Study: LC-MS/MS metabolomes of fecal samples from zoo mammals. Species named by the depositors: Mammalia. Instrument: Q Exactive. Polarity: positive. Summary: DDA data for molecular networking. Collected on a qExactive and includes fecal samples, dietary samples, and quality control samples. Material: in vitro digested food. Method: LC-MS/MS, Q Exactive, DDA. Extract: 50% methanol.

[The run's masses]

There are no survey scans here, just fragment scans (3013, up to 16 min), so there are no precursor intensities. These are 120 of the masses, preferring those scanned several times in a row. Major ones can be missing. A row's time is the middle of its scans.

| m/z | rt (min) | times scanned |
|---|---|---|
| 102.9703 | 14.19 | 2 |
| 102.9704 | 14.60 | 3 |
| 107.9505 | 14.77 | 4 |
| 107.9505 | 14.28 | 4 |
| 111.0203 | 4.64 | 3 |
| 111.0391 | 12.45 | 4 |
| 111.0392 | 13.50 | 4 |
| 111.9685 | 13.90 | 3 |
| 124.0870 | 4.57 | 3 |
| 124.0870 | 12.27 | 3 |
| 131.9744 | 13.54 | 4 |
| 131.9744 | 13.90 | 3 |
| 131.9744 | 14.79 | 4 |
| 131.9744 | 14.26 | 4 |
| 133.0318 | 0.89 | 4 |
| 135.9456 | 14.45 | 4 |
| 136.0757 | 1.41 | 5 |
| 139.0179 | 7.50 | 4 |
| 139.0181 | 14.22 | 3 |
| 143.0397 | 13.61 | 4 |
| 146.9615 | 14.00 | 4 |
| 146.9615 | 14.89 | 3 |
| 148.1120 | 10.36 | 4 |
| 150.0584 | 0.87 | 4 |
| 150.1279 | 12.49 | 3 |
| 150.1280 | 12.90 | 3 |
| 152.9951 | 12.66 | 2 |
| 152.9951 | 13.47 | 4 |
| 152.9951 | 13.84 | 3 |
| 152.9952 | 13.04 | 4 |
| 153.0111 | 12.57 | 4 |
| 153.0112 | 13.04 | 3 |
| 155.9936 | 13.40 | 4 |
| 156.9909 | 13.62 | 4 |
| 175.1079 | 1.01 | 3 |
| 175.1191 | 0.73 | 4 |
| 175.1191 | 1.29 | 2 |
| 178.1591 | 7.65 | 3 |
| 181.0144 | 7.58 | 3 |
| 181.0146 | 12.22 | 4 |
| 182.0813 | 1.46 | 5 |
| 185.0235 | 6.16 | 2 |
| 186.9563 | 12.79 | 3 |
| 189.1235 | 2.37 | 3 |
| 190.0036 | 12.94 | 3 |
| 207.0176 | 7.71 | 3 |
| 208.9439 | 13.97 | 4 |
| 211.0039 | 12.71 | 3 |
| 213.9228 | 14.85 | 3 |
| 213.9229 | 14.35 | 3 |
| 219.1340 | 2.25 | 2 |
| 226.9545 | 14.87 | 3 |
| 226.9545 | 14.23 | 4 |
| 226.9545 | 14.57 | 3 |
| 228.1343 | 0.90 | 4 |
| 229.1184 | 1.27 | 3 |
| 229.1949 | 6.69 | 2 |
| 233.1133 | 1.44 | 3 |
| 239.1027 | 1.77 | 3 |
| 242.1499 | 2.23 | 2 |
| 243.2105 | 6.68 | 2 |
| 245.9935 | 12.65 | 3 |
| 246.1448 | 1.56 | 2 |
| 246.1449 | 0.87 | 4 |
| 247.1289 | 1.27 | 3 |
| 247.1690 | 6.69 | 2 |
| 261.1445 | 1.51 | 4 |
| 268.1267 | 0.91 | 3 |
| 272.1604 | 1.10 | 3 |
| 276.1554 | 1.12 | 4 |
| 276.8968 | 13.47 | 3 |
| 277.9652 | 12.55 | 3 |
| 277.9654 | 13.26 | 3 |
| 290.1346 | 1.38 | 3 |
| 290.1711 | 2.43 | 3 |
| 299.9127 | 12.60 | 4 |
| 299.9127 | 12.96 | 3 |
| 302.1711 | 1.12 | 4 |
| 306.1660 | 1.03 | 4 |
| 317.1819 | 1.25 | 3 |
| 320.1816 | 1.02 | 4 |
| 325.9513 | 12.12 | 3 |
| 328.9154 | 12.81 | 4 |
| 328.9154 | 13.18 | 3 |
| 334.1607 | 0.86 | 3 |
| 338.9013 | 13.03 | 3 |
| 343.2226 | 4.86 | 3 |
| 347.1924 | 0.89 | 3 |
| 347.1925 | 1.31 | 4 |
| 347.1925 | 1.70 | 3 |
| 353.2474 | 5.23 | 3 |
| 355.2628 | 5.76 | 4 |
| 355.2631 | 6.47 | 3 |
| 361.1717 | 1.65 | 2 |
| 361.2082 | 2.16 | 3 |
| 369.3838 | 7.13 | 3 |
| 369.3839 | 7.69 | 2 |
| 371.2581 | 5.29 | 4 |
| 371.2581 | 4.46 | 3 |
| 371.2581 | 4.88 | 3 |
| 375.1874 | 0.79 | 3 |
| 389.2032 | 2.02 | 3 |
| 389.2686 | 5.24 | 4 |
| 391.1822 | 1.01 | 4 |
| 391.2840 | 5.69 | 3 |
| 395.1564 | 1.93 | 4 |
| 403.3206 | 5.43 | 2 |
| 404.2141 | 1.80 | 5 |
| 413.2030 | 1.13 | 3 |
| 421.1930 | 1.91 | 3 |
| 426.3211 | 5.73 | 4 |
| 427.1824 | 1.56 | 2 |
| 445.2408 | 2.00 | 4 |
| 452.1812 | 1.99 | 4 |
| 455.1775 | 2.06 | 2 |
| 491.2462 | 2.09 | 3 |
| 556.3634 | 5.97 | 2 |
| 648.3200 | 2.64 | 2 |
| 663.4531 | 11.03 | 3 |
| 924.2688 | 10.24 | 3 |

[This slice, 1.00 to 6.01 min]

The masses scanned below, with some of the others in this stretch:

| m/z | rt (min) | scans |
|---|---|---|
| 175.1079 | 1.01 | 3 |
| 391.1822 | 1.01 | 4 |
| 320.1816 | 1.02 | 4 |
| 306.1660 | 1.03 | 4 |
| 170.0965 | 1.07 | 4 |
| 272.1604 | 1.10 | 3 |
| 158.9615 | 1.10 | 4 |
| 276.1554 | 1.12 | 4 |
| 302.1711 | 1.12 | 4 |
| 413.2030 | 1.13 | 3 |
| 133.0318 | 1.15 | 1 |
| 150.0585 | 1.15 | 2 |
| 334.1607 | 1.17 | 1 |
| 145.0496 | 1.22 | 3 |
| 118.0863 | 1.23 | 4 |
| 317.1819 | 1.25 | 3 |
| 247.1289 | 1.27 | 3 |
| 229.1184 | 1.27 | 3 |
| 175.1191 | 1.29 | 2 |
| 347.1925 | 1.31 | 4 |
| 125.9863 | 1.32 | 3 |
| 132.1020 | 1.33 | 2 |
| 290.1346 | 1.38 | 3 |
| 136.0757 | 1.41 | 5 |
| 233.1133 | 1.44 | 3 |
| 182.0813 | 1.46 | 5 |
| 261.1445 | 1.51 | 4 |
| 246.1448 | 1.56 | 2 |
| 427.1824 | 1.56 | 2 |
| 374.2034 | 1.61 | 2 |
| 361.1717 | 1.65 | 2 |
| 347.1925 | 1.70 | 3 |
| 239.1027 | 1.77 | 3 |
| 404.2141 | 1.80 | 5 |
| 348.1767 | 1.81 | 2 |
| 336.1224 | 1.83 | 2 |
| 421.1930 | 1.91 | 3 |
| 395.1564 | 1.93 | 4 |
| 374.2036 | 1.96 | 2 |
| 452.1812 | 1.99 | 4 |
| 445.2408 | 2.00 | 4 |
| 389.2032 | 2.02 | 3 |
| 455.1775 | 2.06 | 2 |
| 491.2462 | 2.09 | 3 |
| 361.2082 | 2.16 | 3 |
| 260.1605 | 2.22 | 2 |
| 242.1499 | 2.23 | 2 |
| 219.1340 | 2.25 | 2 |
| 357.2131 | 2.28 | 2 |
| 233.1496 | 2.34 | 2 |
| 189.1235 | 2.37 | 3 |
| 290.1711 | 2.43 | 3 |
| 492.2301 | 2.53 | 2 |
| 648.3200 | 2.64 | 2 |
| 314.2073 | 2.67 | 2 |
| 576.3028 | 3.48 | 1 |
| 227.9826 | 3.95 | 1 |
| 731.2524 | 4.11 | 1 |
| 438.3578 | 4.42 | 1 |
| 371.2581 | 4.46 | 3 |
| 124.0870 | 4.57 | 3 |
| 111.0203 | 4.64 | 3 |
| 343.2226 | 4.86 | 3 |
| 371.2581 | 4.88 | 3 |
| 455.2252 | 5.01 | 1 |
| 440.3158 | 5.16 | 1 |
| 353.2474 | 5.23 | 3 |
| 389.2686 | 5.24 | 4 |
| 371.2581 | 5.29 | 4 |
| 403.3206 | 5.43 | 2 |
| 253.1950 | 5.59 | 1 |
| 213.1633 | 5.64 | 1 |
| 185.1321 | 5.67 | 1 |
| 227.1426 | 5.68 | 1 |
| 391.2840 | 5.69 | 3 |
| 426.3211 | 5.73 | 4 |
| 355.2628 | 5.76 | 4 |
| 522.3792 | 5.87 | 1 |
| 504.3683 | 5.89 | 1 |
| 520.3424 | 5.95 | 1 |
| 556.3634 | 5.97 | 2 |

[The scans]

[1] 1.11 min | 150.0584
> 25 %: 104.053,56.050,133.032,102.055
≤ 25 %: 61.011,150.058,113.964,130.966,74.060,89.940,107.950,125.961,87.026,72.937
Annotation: Neutral formula C5H11NO2S ([M+H]+); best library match Methionine, SMILES CSCCC(N)C(=O)O.
Peaks: 56.050 C3H6N+ loss of C2H6O2S; 61.011 C2H5S+ loss of C3H7NO2; 74.060 C3H8NO+ loss of C2H4OS; 87.026 C4H7S+ loss of CH5NO2; 102.055 C4H8NO2+ loss of CH4S; 104.053 C4H10NS+ loss of CH2O2; 133.032 C5H9O2S+ loss of NH3; 150.058 C5H12NO2S+ precursor

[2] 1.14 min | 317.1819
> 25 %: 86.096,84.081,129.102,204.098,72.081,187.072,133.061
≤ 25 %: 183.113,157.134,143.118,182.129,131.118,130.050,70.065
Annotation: Likely formula C13H24N4O5 ([M+H]+, ion C13H25N4O5+). A better scan would help confirm this. Estimated probability 0.89.
Peaks: 70.065 C4H8N+; 72.081 C4H10N+; 84.081 C5H10N+; 86.096 C5H12N+; 129.102 C6H13N2O+ loss of C7H12N2O4; 130.050 C5H8NO3+ loss of C8H17N3O2; 131.118 C6H15N2O+ loss of C7H10N2O4; 133.061 C4H9N2O3+ loss of C9H16N2O2; 143.118 C7H15N2O+ loss of C6H10N2O4; 157.134 C8H17N2O+ loss of C5H8N2O4; 182.129 C9H16N3O+ loss of C4H9NO4; 183.113 C9H15N2O2+ loss of C4H10N2O3; 187.072 C7H11N2O4+ loss of C6H14N2O; 204.098 C7H14N3O4+ loss of C6H11NO

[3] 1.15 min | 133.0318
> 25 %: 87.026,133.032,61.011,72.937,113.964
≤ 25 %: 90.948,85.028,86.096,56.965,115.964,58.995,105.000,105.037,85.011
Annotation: Appears at about the same time as scan 1, and together they fit one molecule, C5H11NO2S, as [M+H]+ there and [M+H-NH3]+ here. That would make the ion C5H9O2S+.
Peaks: 58.995 C2H3S+ loss of C3H6O2; 61.011 C2H5S+ loss of C3H4O2; 85.011 C4H5S+ loss of CH4O2; 85.028 C4H5O2+ loss of CH4S; 87.026 C4H7S+ loss of CH2O2; 105.000 C3H5O2S+ loss of C2H4; 105.037 C4H9OS+ loss of CO; 133.032 C5H9O2S+ precursor
Chance of each structure for C5H8O2S [M+H]+: 3-methylsulfanyloxolan-2-one, CSC1CCOC1=O, p=44%; none of these, p=56%

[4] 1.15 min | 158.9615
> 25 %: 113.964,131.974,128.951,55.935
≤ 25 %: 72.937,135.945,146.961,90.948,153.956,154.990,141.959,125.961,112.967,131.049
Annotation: Likely salt cluster ion. Estimated probability 0.80.

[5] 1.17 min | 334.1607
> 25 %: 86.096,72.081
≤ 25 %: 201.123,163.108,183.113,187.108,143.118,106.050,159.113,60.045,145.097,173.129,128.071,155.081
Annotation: Likely formula C13H23N3O7 ([M+H]+, ion C13H24N3O7+). Estimated probability 0.95. Likely class: Polypeptides.
Peaks: 60.045 C2H6NO+; 72.081 C4H10N+; 86.096 C5H12N+; 106.050 C3H8NO3+; 128.071 C6H10NO2+; 143.118 C7H15N2O+ loss of C6H9NO6; 145.097 C6H13N2O2+ loss of C7H11NO5; 155.081 C7H11N2O2+ loss of C6H13NO5; 159.113 C7H15N2O2+ loss of C6H9NO5; 163.108 C6H15N2O3+ loss of C7H9NO4; 173.129 C8H17N2O2+ loss of C5H7NO5; 183.113 C9H15N2O2+ loss of C4H9NO5; 187.108 C8H15N2O3+ loss of C5H9NO4; 201.123 C9H17N2O3+ loss of C4H7NO4
Chance of each structure for C13H23N3O7 [M+H]+: Ile-Ser-Asp, CCC(C)C(N)C(=O)NC(CO)C(=O)NC(CC(=O)O)C(=O)O, p=4%; Ile-Asp-Ser, CCC(C)C(N)C(=O)NC(CC(=O)O)C(=O)NC(CO)C(=O)O, p=3%; Leu-Ser-Asp, CC(C)CC(N)C(=O)NC(CO)C(=O)NC(CC(=O)O)C(=O)O, p=3%; none of these, p=90%

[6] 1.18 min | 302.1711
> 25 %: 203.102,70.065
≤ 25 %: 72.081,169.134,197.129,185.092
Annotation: Tentatively Val-Pro-Ser, CC(C)C(N)C(=O)N1CCCC1C(=O)NC(CO)C(=O)O or a related isomer (C13H23N3O5, [M+H]+). Estimated probability 0.59. Likely class: Polypeptides.
Peaks: 70.065 C4H8N+; 72.081 C4H10N+; 169.134 C9H17N2O+ loss of C4H7NO4; 197.129 C10H17N2O2+ loss of C3H7NO3; 203.102 C8H15N2O4+ loss of C5H9NO

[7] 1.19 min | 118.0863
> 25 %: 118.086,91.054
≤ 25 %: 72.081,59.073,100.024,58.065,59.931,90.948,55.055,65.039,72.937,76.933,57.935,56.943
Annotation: Composition C5H12NO2+; not identified further. May be an in-source fragment.

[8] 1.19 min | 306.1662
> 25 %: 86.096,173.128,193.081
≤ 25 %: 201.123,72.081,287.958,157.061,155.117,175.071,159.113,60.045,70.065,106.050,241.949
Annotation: Tentatively Leu-Ser-Ser, CC(C)CC(N)C(=O)NC(CO)C(=O)NC(CO)C(=O)O or a related isomer (C12H23N3O6, [M+H]+). Estimated probability 0.50. Likely class: Polypeptides.
Peaks: 60.045 C2H6NO+; 70.065 C4H8N+; 72.081 C4H10N+; 86.096 C5H12N+; 106.050 C3H8NO3+; 155.117 C8H15N2O+ loss of C4H9NO5; 157.061 C6H9N2O3+ loss of C6H15NO3; 159.113 C7H15N2O2+ loss of C5H9NO4; 173.128 C8H17N2O2+ loss of C4H7NO4; 175.071 C6H11N2O4+ loss of C6H13NO2; 193.081 C6H13N2O5+ loss of C6H11NO; 201.123 C9H17N2O3+ loss of C3H7NO3
Chance of each structure for C12H23N3O6 [M+H]+: Leu-Ser-Ser, CC(C)CC(N)C(=O)NC(CO)C(=O)NC(CO)C(=O)O, p=39%; Ile-Ser-Ser, CCC(C)C(N)C(=O)NC(CO)C(=O)NC(CO)C(=O)O, p=8%; none of these, p=53%

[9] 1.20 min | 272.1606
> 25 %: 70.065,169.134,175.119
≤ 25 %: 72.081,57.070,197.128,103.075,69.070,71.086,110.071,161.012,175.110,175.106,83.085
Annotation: [M+H]+ of C12H21N3O4; probably Pro-Val-Gly, CC(C)C(NC(=O)C1CCCN1)C(=O)NCC(=O)O or a near isomer. Estimated probability 0.77. Likely class: Carboxylic acids and derivatives.
Peaks: 57.070 C4H9+; 69.070 C5H9+; 70.065 C4H8N+; 71.086 C5H11+; 72.081 C4H10N+; 103.075 C5H11O2+ loss of C7H11N3O2; 110.071 C5H8N3+ loss of C7H14O4; 169.134 C9H17N2O+ loss of C3H5NO3; 197.128 C10H17N2O2+ loss of C2H5NO2

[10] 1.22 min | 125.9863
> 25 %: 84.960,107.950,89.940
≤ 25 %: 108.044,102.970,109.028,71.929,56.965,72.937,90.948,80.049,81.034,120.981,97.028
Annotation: Likely inorganic or metal-containing ion. Estimated probability 0.80.

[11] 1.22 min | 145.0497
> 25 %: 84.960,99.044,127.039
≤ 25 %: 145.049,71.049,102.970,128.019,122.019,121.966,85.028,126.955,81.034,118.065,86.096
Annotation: Ion formula probably C6H9O4+.

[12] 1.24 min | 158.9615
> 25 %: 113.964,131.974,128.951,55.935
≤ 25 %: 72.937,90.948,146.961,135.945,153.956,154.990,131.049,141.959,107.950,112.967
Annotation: Likely salt cluster ion. Estimated probability 0.80.

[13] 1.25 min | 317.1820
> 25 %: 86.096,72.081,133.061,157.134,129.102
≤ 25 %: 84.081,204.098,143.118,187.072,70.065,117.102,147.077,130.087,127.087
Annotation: Tentatively Ile-Ala-Asn, CCC(C)C(N)C(=O)NC(C)C(=O)NC(CC(N)=O)C(=O)O or a related isomer (C13H24N4O5, [M+H]+). Estimated probability 0.51. Likely class: Polypeptides.
Peaks: 70.065 C4H8N+; 72.081 C4H10N+; 84.081 C5H10N+; 86.096 C5H12N+; 117.102 C5H13N2O+; 127.087 C6H11N2O+ loss of C7H14N2O4; 129.102 C6H13N2O+ loss of C7H12N2O4; 130.087 C6H12NO2+ loss of C7H13N3O3; 133.061 C4H9N2O3+ loss of C9H16N2O2; 143.118 C7H15N2O+ loss of C6H10N2O4; 147.077 C5H11N2O3+ loss of C8H14N2O2; 157.134 C8H17N2O+ loss of C5H8N2O4; 187.072 C7H11N2O4+ loss of C6H14N2O; 204.098 C7H14N3O4+ loss of C6H11NO
Chance of each structure for C13H24N4O5 [M+H]+: Ile-Ala-Asn, CCC(C)C(N)C(=O)NC(C)C(=O)NC(CC(N)=O)C(=O)O, p=41%; none of these, p=59%

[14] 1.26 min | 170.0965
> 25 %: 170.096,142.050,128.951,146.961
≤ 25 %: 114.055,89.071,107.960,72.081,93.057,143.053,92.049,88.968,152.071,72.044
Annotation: Ion formula probably C12H12N+. A better scan would help confirm this. Some main peaks are unassigned, so the spectrum may be mixed.

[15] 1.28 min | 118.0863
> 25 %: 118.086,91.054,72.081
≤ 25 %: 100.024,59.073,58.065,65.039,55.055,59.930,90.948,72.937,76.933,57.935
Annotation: Composition C5H12NO2+; not identified further. A better scan would help confirm this.

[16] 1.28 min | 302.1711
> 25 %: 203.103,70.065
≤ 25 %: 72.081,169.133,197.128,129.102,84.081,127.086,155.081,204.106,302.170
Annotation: Tentatively Val-Pro-Ser, CC(C)C(N)C(=O)N1CCCC1C(=O)NC(CO)C(=O)O or a related isomer (C13H23N3O5, [M+H]+). Estimated probability 0.59. Likely class: Polypeptides.
Peaks: 70.065 C4H8N+; 72.081 C4H10N+; 84.081 C5H10N+; 127.086 C6H11N2O+ loss of C7H13NO4; 129.102 C6H13N2O+ loss of C7H11NO4; 169.133 C9H17N2O+ loss of C4H7NO4; 197.128 C10H17N2O2+ loss of C3H7NO3; 203.103 C8H15N2O4+ loss of C5H9NO; 302.170 C13H24N3O5+ precursor

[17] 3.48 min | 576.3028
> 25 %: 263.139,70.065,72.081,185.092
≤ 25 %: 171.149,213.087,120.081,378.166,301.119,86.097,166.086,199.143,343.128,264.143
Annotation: Fragments with one fitting formula: 171.149 C9H19N2O+, 120.081 C8H10N+, 86.097 C5H12N+, 72.081 C4H10N+, 70.065 C4H8N+. Possible markers: 120.081 (phenylalanine immonium), 70.065 (proline immonium). Formula candidates: C28H42N5O8+ 0.12. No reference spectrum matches.

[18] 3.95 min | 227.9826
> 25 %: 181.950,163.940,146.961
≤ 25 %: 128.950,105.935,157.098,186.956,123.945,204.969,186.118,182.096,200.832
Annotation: Likely inorganic or metal-containing ion. Estimated probability 0.80.

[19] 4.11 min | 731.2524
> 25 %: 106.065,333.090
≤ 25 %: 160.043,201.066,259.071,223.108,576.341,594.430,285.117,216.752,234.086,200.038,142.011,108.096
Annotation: Likely formula C33H42N6O9S2 ([M+H]+, ion C33H43N6O9S2+). Estimated probability 0.88. Likely class: Carboxylic acids and derivatives.
Peaks: 106.065 C7H8N+; 160.043 C6H10NO2S+; 200.038 C8H10NO3S+; 223.108 C11H15N2O3+
Chance of each structure for C33H42N6O9S2 [M+H]+: COC(=O)C(NC(=O)C(NC(=O)C(NC(=O)C(N)c1ccccc1)C1NC(C(=O)O)C(C)(C)S1)c1ccccc1)C1NC(C(=O)O)C(C)(C)S1 (in silico), p=15%; none of these, p=85%

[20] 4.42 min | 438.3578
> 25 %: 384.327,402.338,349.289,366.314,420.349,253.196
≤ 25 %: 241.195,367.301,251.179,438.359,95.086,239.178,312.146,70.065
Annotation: Likely formula C26H47NO4 ([M+H]+, ion C26H48NO4+).

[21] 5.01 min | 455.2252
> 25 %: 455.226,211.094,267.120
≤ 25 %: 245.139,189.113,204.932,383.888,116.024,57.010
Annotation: Likely formula C21H36O9 ([M+Na]+, ion C21H36NaO9+). Estimated probability 0.96. Likely class: Glycerolipids.
Peaks: 116.024 C6H5NaO+•; 189.113 C9H17O4+; 211.094 C9H16NaO4+; 245.139 C12H21O5+; 267.120 C12H20NaO5+ loss of C9H16O4; 455.226 C21H36NaO9+ precursor

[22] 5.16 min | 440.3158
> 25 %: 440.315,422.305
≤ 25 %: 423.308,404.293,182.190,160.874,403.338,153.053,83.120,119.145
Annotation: Composition C28H42NO3+; not identified further. Estimated probability 0.99.
Peaks: 422.305 C28H40NO2+ loss of H2O; 440.315 C28H42NO3+ precursor

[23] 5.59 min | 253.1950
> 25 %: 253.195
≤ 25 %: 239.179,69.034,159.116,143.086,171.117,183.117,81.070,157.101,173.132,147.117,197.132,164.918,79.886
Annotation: Composition C19H25+; not identified further. Estimated probability 0.94.
Peaks: 81.070 C6H9+ loss of C13H16; 143.086 C11H11+ loss of C8H14; 147.117 C11H15+ loss of C8H10; 157.101 C12H13+ loss of C7H12; 159.116 C12H15+ loss of C7H10; 171.117 C13H15+ loss of C6H10; 173.132 C13H17+ loss of C6H8; 183.117 C14H15+ loss of C5H10; 197.132 C15H17+ loss of C4H8; 239.179 C18H23+ loss of CH2; 253.195 C19H25+ precursor
Chance of each structure for C19H28O2 [M+H-2H2O]+: COC1CCC2C3CCC4=CC(=O)CCC4C3CCC12C, p=13%; Dehydroepiandrosterone, CC12CCC3C(CC=C4CC(O)CCC43C)C1CCC2=O, p=12%; none of these, p=75%

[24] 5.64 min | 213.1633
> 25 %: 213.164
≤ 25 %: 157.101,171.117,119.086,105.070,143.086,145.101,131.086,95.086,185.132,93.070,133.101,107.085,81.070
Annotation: Composition C16H21+; not identified further. Estimated probability 1.00.
Peaks: 81.070 C6H9+ loss of C10H12; 93.070 C7H9+ loss of C9H12; 95.086 C7H11+ loss of C9H10; 105.070 C8H9+ loss of C8H12; 107.085 C8H11+ loss of C8H10; 119.086 C9H11+ loss of C7H10; 131.086 C10H11+ loss of C6H10; 133.101 C10H13+ loss of C6H8; 143.086 C11H11+ loss of C5H10; 145.101 C11H13+ loss of C5H8; 157.101 C12H13+ loss of C4H8; 171.117 C13H15+ loss of C3H6; 185.132 C14H17+ loss of C2H4; 213.164 C16H21+ precursor

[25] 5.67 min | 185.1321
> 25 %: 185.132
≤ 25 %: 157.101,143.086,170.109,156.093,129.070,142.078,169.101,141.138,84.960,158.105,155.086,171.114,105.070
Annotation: Composition C14H17+; not identified further. Estimated probability 1.00.
Peaks: 105.070 C8H9+ loss of C6H8; 129.070 C10H9+ loss of C4H8; 142.078 C11H10+•; 143.086 C11H11+ loss of C3H6; 155.086 C12H11+ loss of C2H6; 156.093 C12H12+•; 157.101 C12H13+ loss of C2H4; 169.101 C13H13+ loss of CH4; 170.109 C13H14+•; 185.132 C14H17+ precursor

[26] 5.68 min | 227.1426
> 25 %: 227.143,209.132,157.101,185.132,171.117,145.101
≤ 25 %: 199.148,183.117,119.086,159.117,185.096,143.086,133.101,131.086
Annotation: Composition C16H19O+; not identified further. Estimated probability 0.96.
Peaks: 119.086 C9H11+ loss of C7H8O; 131.086 C10H11+ loss of C6H8O; 133.101 C10H13+ loss of C6H6O; 143.086 C11H11+ loss of C5H8O; 145.101 C11H13+ loss of C5H6O; 157.101 C12H13+ loss of C4H6O; 159.117 C12H15+ loss of C4H4O; 171.117 C13H15+ loss of C3H4O; 183.117 C14H15+ loss of C2H4O; 185.096 C13H13O+ loss of C3H6; 185.132 C14H17+ loss of C2H2O; 199.148 C15H19+ loss of CO; 209.132 C16H17+ loss of H2O; 227.143 C16H19O+ precursor

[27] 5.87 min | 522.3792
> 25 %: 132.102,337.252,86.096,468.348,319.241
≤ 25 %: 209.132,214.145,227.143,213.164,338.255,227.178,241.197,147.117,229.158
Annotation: [M+H]+ of C30H51NO6: Leucocholic acid, CC(C)CC(NC(=O)CCC(C)C1CCC2C3C(O)CC4CC(O)CCC4(C)C3CC(O)C12C)C(=O)O, or an isomer much like it. Estimated probability 0.96.
Peaks: 86.096 C5H12N+; 132.102 C6H14NO2+; 147.117 C11H15+; 209.132 C16H17+; 213.164 C16H21+; 227.143 C16H19O+; 229.158 C16H21O+; 468.348 C30H46NO3+ loss of 3 H2O
Chance of each structure for C30H51NO6 [M+H]+: Leucocholic acid, CC(C)CC(NC(=O)CCC(C)C1CCC2C3C(O)CC4CC(O)CCC4(C)C3CC(O)C12C)C(=O)O, p=8%; Ile-CA, CCC(C)C(NC(=O)CCC(C)C1CCC2C3C(O)CC4CC(O)CCC4(C)C3CC(O)C12C)C(=O)O, p=6%; CC(CCC(=O)NCCCCCC(=O)O)C1CCC2C3C(O)CC4CC(O)CCC4(C)C3CC(O)C12C, p=6%; CCC(C)C(NC(=O)CCC(C)C1CCC2C3CC(O)C4CC(O)CCC4(C)C3CC(O)C12C)C(=O)O, p=3%; COC(=O)C(NC(=O)CCC(C)C1CCC2C3C(O)CC4CC(O)CCC4(C)C3CC(O)C12C)C(C)C, p=3%; none of these, p=74%

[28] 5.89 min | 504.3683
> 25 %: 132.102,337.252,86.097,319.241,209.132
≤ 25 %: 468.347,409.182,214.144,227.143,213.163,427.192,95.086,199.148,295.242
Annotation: Comes out with scan 27, and the two masses fit one molecule, C30H51NO6, as [M+H]+ there and [M+H-H2O]+ here. That would make the ion C30H50NO5+.
Peaks: 86.097 C5H12N+; 95.086 C7H11+; 132.102 C6H14NO2+; 199.148 C15H19+; 209.132 C16H17+; 213.163 C16H21+; 214.144 C11H20NO3+; 227.143 C16H19O+; 295.242 C22H31+; 468.347 C30H46NO3+ loss of 2 H2O

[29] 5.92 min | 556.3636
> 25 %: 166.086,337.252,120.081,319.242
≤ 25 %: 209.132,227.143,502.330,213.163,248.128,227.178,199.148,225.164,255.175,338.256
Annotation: Putatively Phe-CA (C33H49NO6, [M+H]+): CC(CCC(=O)NC(Cc1ccccc1)C(=O)O)C1CCC2C3C(O)CC4CC(O)CCC4(C)C3CC(O)C12C.
Peaks: 120.081 C8H10N+ phenylalanine immonium; 166.086 C9H12NO2+; 199.148 C15H19+; 209.132 C16H17+; 213.163 C16H21+; 225.164 C17H21+; 227.143 C16H19O+; 227.178 C17H23+; 248.128 C14H18NO3+; 255.175 C18H23O+; 319.242 C24H31+; 337.252 C24H33O+; 502.330 C33H44NO3+ loss of 3 H2O

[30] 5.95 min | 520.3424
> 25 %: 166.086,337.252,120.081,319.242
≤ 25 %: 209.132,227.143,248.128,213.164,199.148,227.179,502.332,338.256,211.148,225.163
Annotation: Comes out with scan 29, and the two masses fit one molecule, C33H49NO6, as [M+H]+ there and [M+H-2H2O]+ here. That would make the ion C33H46NO4+.
Peaks: 120.081 C8H10N+; 166.086 C9H12NO2+; 199.148 C15H19+; 209.132 C16H17+; 211.148 C16H19+; 213.164 C16H21+; 225.163 C17H21+; 227.143 C16H19O+; 227.179 C17H23+; 248.128 C14H18NO3+; 319.242 C24H31+; 337.252 C24H33O+ loss of C9H13NO3; 502.332 C33H44NO3+ loss of H2O

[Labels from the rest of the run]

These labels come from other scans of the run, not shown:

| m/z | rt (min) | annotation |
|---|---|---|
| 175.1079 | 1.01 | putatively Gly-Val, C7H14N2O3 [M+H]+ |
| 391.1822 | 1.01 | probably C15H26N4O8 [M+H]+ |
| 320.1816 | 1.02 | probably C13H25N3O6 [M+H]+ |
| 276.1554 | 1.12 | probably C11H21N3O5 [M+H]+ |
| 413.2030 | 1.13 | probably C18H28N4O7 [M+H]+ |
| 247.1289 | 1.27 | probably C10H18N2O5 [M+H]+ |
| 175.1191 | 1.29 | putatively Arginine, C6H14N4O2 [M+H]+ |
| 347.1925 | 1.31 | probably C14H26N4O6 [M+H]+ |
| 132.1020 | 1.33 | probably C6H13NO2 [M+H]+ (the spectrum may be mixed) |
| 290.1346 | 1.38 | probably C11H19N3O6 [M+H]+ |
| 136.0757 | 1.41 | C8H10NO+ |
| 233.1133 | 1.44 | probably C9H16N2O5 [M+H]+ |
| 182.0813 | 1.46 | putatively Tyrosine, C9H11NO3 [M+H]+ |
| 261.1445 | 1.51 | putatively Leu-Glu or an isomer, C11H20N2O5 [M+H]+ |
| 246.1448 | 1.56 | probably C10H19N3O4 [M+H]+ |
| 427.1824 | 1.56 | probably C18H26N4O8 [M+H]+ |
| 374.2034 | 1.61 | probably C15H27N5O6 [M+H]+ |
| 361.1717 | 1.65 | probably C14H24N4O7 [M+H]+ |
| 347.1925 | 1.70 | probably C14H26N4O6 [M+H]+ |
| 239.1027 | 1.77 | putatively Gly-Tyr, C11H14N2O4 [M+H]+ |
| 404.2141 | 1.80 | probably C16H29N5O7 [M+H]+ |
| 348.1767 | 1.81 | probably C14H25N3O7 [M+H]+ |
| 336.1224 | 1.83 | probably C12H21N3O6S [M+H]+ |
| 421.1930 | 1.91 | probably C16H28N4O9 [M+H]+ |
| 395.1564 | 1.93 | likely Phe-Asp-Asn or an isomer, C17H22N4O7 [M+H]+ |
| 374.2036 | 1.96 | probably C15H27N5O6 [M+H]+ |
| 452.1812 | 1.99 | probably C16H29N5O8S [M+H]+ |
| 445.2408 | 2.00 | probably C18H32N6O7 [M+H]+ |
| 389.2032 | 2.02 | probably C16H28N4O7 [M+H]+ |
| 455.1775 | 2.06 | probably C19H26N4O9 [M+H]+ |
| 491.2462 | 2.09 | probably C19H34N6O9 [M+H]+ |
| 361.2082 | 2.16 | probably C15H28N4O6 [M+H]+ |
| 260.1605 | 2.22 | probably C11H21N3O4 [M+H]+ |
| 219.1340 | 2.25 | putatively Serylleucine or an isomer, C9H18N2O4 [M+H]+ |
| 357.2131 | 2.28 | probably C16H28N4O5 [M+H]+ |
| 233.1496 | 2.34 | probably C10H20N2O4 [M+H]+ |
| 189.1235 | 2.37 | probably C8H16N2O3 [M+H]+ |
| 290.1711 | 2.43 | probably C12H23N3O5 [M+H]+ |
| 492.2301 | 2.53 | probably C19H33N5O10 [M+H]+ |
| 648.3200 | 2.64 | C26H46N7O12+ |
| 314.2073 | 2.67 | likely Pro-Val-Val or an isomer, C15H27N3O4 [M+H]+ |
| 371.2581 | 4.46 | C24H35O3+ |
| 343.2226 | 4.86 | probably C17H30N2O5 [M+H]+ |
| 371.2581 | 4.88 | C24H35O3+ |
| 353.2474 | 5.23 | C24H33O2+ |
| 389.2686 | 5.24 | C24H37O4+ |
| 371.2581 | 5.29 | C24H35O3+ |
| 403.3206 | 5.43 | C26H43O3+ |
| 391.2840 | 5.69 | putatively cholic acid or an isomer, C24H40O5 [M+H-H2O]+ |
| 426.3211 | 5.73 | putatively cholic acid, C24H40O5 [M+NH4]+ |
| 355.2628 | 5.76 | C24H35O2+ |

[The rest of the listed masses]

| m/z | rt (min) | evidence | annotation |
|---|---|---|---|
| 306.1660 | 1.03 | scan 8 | tentatively Leu-Ser-Ser or an isomer, C12H23N3O6 [M+H]+ |
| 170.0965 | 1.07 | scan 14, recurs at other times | tentatively C12H12N+ (the spectrum may be mixed) (perhaps background, or a peak's tail) |
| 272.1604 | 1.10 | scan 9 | likely Pro-Val-Gly or an isomer, C12H21N3O4 [M+H]+ |
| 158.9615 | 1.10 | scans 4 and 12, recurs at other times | probably a salt cluster ion (perhaps background, or a peak's tail) |
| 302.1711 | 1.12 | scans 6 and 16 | tentatively Val-Pro-Ser or an isomer, C13H23N3O5 [M+H]+ |
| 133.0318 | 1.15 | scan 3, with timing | probably [M+H-NH3]+ of the molecule that gives 150.0585 (putatively Methionine) |
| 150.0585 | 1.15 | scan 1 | putatively Methionine, C5H11NO2S [M+H]+ |
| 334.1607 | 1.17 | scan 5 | probably C13H23N3O7 [M+H]+ |
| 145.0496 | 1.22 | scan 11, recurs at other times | tentatively C6H9O4+ (perhaps background, or a peak's tail) |
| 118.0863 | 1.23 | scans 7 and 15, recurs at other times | probably C5H12NO2+ (perhaps background, or a peak's tail) |
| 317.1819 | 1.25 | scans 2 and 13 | tentatively Ile-Ala-Asn or an isomer, C13H24N4O5 [M+H]+ |
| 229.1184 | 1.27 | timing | probably [M+H-H2O]+ of the molecule that gives 247.1289 (C10H18N2O5) |
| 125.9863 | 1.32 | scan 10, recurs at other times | probably an inorganic or metal-containing ion (perhaps background, or a peak's tail) |
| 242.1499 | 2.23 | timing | probably [M+H-H2O]+ of the molecule that gives 260.1605 (C11H21N3O4) |
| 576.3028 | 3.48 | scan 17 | unassigned |
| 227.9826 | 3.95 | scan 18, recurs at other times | probably an inorganic or metal-containing ion (perhaps background, or a peak's tail) |
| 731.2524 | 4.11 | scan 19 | probably C33H42N6O9S2 [M+H]+ |
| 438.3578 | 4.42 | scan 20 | probably C26H47NO4 [M+H]+ |
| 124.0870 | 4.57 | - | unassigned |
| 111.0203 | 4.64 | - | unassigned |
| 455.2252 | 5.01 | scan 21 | probably C21H36O9 [M+Na]+ |
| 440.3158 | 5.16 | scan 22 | C28H42NO3+ |
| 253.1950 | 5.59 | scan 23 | C19H25+ |
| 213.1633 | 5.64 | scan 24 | C16H21+ |
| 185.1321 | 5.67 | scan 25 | C14H17+ |
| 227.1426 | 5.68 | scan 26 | C16H19O+ |
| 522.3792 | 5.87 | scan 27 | Leucocholic acid or an isomer, C30H51NO6 [M+H]+ |
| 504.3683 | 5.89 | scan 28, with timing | probably [M+H-H2O]+ of the molecule that gives 522.3792 (Leucocholic acid or an isomer) |
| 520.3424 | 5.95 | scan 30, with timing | probably [M+H-2H2O]+ of the molecule that gives 556.3634 (putatively Phe-CA) |
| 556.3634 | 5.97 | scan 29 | putatively Phe-CA, C33H49NO6 [M+H]+ |

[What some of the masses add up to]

- At 1.15 min, 2 masses probably come from one molecule, putatively Methionine (C5H11NO2S): 150.0585 [M+H]+ and 133.0318 [M+H-NH3]+.
- At 1.27 min, 2 masses probably come from one molecule, C10H18N2O5: 247.1289 [M+H]+ and 229.1184 [M+H-H2O]+.
- At 2.22 min, 2 masses probably come from one molecule, C11H21N3O4: 260.1605 [M+H]+ and 242.1499 [M+H-H2O]+.
- At 5.87 min, 2 masses probably come from one molecule, Leucocholic acid or an isomer (C30H51NO6): 522.3792 [M+H]+ and 504.3683 [M+H-H2O]+.
- At 5.97 min, 2 masses probably come from one molecule, putatively Phe-CA (C33H49NO6): 556.3634 [M+H]+ and 520.3424 [M+H-2H2O]+.